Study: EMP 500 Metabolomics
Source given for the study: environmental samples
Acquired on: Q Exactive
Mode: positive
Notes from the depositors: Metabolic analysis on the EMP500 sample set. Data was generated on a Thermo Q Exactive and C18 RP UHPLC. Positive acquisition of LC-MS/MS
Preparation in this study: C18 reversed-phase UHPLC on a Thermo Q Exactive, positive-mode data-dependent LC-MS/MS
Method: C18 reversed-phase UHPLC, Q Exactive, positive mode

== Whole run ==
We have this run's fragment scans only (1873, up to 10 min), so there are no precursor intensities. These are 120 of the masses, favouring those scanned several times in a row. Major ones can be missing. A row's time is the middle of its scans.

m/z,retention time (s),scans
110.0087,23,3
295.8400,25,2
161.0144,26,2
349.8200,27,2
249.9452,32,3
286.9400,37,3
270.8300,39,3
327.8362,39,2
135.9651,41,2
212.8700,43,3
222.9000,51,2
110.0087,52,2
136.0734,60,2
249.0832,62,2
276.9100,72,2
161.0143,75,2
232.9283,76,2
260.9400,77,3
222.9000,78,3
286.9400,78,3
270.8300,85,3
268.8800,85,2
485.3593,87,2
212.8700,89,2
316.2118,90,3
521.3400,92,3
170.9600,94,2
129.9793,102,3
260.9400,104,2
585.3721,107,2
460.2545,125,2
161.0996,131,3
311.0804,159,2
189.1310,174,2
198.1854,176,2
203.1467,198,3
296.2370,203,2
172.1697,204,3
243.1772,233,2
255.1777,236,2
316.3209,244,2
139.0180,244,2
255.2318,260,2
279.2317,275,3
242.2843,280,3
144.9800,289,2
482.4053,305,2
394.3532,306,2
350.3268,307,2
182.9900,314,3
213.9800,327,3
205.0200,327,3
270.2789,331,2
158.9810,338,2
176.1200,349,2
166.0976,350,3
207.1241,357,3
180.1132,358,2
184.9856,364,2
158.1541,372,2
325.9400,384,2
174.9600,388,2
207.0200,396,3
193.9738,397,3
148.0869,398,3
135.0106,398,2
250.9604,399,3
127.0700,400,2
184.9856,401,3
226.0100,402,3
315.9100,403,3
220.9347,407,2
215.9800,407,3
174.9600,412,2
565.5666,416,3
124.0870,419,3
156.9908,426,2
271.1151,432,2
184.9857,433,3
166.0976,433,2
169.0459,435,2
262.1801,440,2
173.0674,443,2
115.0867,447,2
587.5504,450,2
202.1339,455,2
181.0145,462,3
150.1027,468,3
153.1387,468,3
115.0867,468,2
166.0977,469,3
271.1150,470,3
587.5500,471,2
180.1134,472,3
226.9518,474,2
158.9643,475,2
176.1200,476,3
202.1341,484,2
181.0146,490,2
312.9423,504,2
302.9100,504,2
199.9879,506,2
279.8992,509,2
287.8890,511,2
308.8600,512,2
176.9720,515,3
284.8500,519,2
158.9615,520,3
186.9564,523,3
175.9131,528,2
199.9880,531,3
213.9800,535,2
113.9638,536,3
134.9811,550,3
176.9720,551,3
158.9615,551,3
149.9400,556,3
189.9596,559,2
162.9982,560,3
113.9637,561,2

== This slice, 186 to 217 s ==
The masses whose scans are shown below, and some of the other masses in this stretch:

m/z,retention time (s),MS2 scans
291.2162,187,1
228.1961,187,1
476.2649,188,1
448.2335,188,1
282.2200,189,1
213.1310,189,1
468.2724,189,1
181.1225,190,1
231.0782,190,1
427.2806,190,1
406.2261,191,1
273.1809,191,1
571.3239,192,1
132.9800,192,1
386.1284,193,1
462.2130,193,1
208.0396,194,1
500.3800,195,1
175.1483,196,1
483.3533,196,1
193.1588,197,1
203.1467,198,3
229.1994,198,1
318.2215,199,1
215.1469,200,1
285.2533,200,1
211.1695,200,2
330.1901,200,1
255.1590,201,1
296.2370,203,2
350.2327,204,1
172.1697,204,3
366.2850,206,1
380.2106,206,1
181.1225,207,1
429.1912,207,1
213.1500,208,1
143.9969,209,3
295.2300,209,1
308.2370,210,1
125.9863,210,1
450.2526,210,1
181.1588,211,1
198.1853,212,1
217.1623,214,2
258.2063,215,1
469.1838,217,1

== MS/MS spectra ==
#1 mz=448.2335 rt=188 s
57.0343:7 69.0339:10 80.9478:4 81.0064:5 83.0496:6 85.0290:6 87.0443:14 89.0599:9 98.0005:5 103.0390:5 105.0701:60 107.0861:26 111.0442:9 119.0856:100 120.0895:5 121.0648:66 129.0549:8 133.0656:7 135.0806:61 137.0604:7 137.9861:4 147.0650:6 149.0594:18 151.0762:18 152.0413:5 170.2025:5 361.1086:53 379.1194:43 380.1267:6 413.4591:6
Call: Likely formula C24H30O7 ([M+NH4]+, ion C24H34NO7+). Confidence 0.94.
Annotated peaks:
- 151.0762 C9H11O2+
- 149.0594 C9H9O2+
- 147.0650 C6H11O4+
- 137.0604 C8H9O2+
- 135.0806 C9H11O+
- 133.0656 C9H9O+
- 129.0549 C6H9O3+
- 121.0648 C8H9O+
- 119.0856 C9H11+
- 111.0442 C6H7O2+
- 107.0861 C8H11+
- 105.0701 C8H9+
- 103.0390 C4H7O3+
- 87.0443 C4H7O2+
- 85.0290 C4H5O2+
- 83.0496 C5H7O+
- 69.0339 C4H5O+
- 57.0343 C3H5O+

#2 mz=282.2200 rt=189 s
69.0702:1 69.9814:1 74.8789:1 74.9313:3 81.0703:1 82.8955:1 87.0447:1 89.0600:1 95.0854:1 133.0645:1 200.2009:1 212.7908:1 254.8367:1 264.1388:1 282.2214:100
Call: Composition C18H29NNa+; not identified further. This ion alone may not settle the call.

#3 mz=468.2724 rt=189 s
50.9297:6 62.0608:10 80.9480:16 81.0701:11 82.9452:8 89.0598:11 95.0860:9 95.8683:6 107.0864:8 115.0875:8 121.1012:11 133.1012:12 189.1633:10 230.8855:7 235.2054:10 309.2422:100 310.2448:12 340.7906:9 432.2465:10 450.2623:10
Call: Neutral losses: H2O to 450.2623. Low-mass fragments fit 133.1012 C10H13+, 121.1012 C9H13+, 115.0875 C5H11N2O+, 107.0864 C8H11+, 95.0860 C7H11+, 89.0598 C4H9O2+, 81.0701 C6H9+, 62.0608 C2H8NO+.

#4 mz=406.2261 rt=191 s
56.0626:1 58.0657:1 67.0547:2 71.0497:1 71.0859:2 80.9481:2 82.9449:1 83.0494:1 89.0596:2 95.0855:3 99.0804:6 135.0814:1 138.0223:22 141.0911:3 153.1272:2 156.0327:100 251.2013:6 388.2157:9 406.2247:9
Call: Ranked ion formulas (unconfirmed): C19H36NO6S+, score 0.50; C22H33ClN3O2+, score 0.11. If right, neutral C19H35NO6S, [M+H]+. Under C19H36NO6S+: peaks explained: 388.2157 C19H34NO5S+, 251.2013 C16H27O2+, 156.0327 C3H10NO4S+, 138.0223 C3H8NO3S+, 99.0804 C6H11O+.

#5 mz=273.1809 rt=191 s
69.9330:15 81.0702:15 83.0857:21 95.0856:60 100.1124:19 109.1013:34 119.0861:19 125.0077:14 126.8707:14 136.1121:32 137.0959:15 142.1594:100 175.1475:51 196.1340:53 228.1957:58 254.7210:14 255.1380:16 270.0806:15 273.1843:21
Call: Likely formula C13H21NO4 ([M+NH4]+, ion C13H25N2O4+). This scan alone may not settle the call. Confidence 0.89.
Annotated peaks:
- 273.1843 C13H25N2O4+ (precursor)
- 196.1340 C11H18NO2+ loss of C2H7NO2
- 142.1594 C9H20N+
- 137.0959 C9H13O+
- 136.1121 C9H14N+
- 119.0861 C9H11+
- 109.1013 C8H13+
- 100.1124 C6H14N+
- 95.0856 C7H11+
- 83.0857 C6H11+
- 81.0702 C6H9+

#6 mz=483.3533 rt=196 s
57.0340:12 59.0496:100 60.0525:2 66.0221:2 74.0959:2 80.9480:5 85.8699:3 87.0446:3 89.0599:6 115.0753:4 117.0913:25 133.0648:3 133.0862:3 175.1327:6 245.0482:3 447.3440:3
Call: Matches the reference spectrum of PPG (8). Formula C24H50O9, ion [M+H]+, structure CC(O)COC(C)COC(C)COC(C)COC(C)COC(C)COC(C)COC(C)CO. (Organic oxygen compounds > Organooxygen compounds).
Annotated peaks:
- 175.1327 C9H19O3+
- 117.0913 C6H13O2+
- 115.0753 C6H11O2+
- 59.0496 C3H7O+
- 57.0340 C3H5O+

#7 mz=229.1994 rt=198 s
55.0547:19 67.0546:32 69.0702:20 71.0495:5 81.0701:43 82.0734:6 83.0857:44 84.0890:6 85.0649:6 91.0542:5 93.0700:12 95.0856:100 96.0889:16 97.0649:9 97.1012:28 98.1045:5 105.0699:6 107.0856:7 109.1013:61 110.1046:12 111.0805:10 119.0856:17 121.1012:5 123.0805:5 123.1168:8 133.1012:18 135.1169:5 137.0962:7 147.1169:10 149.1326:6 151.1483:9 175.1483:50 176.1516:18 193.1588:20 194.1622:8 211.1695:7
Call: Composition C13H26NO2+; not identified further. The selected precursor is its M+1 isotope peak. Confidence 0.96.

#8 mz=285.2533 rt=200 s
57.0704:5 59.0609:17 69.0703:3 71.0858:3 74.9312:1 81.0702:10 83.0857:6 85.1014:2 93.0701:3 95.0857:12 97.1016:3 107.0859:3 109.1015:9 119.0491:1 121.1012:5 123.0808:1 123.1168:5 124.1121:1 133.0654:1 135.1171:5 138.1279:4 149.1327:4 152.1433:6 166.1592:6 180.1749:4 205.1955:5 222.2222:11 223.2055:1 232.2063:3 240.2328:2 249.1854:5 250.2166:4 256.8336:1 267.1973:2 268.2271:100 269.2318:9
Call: Composition C16H33N2O2+; not identified further. Confidence 0.94.
Annotated peaks:
- 268.2271 C16H30NO2+ loss of NH3
- 222.2222 C15H28N+ loss of CH5NO2
- 205.1955 C15H25+
- 166.1592 C11H20N+
- 152.1433 C10H18N+
- 135.1171 C10H15+
- 123.1168 C9H15+
- 121.1012 C9H13+
- 109.1015 C8H13+
- 95.0857 C7H11+
- 83.0857 C6H11+
- 81.0702 C6H9+
- 59.0609 C2H7N2+
- 57.0704 C4H9+
Ranked candidates for C16H29NO2 [M+NH4]+:
- 15-cyanopentadecanoic acid, N#CCCCCCCCCCCCCCCC(=O)O, p=0.18
- not listed, p=0.82

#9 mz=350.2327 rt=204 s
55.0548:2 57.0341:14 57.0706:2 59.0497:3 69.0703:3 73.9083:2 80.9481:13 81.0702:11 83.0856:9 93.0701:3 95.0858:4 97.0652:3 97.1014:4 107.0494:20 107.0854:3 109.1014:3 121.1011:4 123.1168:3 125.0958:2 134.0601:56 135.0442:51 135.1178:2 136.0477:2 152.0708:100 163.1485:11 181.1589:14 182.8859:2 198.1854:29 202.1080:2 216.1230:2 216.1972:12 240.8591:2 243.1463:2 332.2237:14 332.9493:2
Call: Composition C20H32NO4+; not identified further. Confidence 1.00.
Annotated peaks:
- 332.2237 C20H30NO3+ loss of H2O
- 216.1972 C12H26NO2+
- 198.1854 C12H24NO+
- 181.1589 C12H21O+
- 163.1485 C12H19+
- 152.0708 C8H10NO2+
- 135.0442 C8H7O2+
- 134.0601 C8H8NO+
- 121.1011 C9H13+
- 107.0494 C7H7O+
- 83.0856 C6H11+
- 81.0702 C6H9+
- 57.0341 C3H5O+

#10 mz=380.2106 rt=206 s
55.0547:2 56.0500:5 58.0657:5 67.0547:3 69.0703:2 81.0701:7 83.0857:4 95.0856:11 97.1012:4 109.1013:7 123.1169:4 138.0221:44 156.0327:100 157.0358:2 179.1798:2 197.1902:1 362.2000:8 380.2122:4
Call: Tentative composition C24H27N3Na+. This ion alone may not settle the call. Much of the strong signal is not assigned to this ion.

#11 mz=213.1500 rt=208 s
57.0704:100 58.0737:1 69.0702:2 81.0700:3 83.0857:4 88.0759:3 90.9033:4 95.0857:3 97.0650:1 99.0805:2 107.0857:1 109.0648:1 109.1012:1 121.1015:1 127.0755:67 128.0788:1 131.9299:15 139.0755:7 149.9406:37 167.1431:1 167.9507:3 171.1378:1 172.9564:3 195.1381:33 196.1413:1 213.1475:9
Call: Likely formula C12H20O3 ([M+H]+, ion C12H21O3+). Confidence 0.89.
Annotated peaks:
- 213.1475 C12H21O3+ (precursor)
- 195.1381 C12H19O2+ loss of H2O
- 139.0755 C8H11O2+ loss of C4H10O
- 127.0755 C7H11O2+ loss of C5H10O
- 57.0704 C4H9+

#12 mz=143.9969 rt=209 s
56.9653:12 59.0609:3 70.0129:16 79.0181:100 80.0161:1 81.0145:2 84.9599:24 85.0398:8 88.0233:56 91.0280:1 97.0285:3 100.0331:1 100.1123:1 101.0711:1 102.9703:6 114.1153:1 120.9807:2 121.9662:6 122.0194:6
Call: Low-mass fragments fit 79.0181 C5H3O+.

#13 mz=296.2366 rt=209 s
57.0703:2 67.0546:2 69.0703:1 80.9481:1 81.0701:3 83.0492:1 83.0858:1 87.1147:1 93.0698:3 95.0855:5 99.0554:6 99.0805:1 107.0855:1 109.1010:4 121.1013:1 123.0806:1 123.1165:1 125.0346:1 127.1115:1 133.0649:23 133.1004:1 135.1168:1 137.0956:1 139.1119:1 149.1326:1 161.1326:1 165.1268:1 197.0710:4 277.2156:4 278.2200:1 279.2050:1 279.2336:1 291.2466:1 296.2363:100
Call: Low-mass fragments fit 135.1168 C10H15+, 121.1013 C9H13+, 109.1010 C8H13+, 107.0855 C8H11+, 95.0855 C7H11+, 93.0698 C7H9+, 81.0701 C6H9+, 67.0546 C5H7+, 57.0703 C4H9+.

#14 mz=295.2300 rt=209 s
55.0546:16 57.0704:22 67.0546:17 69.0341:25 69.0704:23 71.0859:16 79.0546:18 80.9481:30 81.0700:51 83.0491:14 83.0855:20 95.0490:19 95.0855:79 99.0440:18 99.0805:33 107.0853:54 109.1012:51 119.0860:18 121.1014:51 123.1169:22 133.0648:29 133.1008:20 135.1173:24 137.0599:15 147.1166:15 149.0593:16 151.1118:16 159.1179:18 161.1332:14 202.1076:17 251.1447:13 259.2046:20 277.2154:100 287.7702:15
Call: Low-mass fragments fit 95.0855 C7H11+, 83.0855 C6H11+, 81.0700 C6H9+, 79.0546 C6H7+, 71.0859 C5H11+, 69.0704 C5H9+, 69.0341 C4H5O+, 67.0546 C5H7+, 57.0704 C4H9+, 55.0546 C4H7+.

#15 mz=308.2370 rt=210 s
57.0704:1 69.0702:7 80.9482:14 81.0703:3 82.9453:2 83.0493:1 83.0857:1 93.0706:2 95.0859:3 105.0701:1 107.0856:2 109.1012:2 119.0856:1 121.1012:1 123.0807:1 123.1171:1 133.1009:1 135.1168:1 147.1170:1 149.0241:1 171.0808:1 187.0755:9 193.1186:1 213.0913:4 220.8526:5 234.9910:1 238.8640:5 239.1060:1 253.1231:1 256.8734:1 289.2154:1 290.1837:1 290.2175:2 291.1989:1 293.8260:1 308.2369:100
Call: Low-mass fragments fit 147.1170 C11H15+, 135.1168 C10H15+, 133.1009 C10H13+, 123.1171 C9H15+, 121.1012 C9H13+, 119.0856 C9H11+, 109.1012 C8H13+, 107.0856 C8H11+, 105.0701 C8H9+, 95.0859 C7H11+, 93.0706 C7H9+, 83.0857 C6H11+, 81.0703 C6H9+, 69.0702 C5H9+, 57.0704 C4H9+.

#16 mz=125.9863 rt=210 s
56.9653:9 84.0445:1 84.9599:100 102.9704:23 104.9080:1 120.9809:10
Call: Probably not a sample metabolite as such: calcium adduct ion, CaC3H4NO2+. Confidence 0.65.

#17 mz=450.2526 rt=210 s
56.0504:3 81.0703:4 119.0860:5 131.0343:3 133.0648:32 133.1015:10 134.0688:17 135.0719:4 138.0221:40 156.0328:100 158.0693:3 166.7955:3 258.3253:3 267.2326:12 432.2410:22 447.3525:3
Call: Neutral losses: H2O to 432.2410. Low-mass fragments fit 133.1015 C10H13+.

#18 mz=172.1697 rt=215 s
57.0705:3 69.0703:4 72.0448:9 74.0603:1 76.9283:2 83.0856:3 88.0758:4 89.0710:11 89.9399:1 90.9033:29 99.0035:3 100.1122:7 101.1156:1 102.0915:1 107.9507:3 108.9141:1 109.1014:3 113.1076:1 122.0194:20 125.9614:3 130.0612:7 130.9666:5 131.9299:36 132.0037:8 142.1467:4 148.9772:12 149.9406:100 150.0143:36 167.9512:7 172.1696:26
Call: Composition C10H22NO+; not identified further. Much of the strong signal is not assigned to this ion.

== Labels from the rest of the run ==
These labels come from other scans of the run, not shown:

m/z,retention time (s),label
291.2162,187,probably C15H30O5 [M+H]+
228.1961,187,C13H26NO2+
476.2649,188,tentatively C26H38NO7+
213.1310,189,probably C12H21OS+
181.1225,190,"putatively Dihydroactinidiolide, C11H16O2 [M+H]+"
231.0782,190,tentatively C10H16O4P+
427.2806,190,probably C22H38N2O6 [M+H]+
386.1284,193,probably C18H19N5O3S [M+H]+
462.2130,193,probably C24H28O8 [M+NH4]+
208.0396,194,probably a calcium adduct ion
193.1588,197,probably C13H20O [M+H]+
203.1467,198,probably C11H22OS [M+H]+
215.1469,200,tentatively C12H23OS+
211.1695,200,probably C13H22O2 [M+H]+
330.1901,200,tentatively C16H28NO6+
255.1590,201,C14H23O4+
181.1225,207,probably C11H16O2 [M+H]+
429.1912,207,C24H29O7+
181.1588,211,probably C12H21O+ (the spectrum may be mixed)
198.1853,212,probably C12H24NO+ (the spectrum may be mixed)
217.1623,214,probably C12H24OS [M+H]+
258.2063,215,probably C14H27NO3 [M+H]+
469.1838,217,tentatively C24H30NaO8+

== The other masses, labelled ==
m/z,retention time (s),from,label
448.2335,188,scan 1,probably C24H30O7 [M+NH4]+
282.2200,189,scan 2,probably C18H29NNa+
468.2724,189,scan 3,unassigned
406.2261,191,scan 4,unassigned
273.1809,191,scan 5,probably C13H21NO4 [M+NH4]+
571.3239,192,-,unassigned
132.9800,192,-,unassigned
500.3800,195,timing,"probably [M+NH4]+ of the molecule that gives 483.3533 (putatively PPG (8)), usually a lab contaminant"
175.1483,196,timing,probably [M+H-2H2O]+ of the molecule that gives 211.1695 (C13H22O2)
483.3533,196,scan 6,"putatively PPG (8), C24H50O9 [M+H]+, usually a lab contaminant"
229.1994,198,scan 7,perhaps an isotope peak of C13H26NO2+
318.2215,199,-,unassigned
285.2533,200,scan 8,C16H33N2O2+
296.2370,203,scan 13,unassigned
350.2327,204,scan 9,C20H32NO4+
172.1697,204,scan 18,probably C10H22NO+ (the spectrum may be mixed)
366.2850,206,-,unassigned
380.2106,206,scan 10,tentatively C24H27N3Na+ (the spectrum may be mixed)
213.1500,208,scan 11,probably C12H20O3 [M+H]+
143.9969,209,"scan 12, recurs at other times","unassigned (perhaps background, or a peak's tail)"
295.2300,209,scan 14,unassigned
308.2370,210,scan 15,unassigned
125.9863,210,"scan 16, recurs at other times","probably a calcium adduct ion (perhaps background, or a peak's tail)"
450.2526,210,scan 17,unassigned

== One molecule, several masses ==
- At 196 s, 2 masses probably come from one molecule, putatively PPG (8) (C24H50O9), usually a lab contaminant: 483.3533 [M+H]+ and 500.3800 [M+NH4]+.
- At 200 s, 2 masses probably come from one molecule, C13H22O2: 211.1695 [M+H]+ and 175.1483 [M+H-2H2O]+.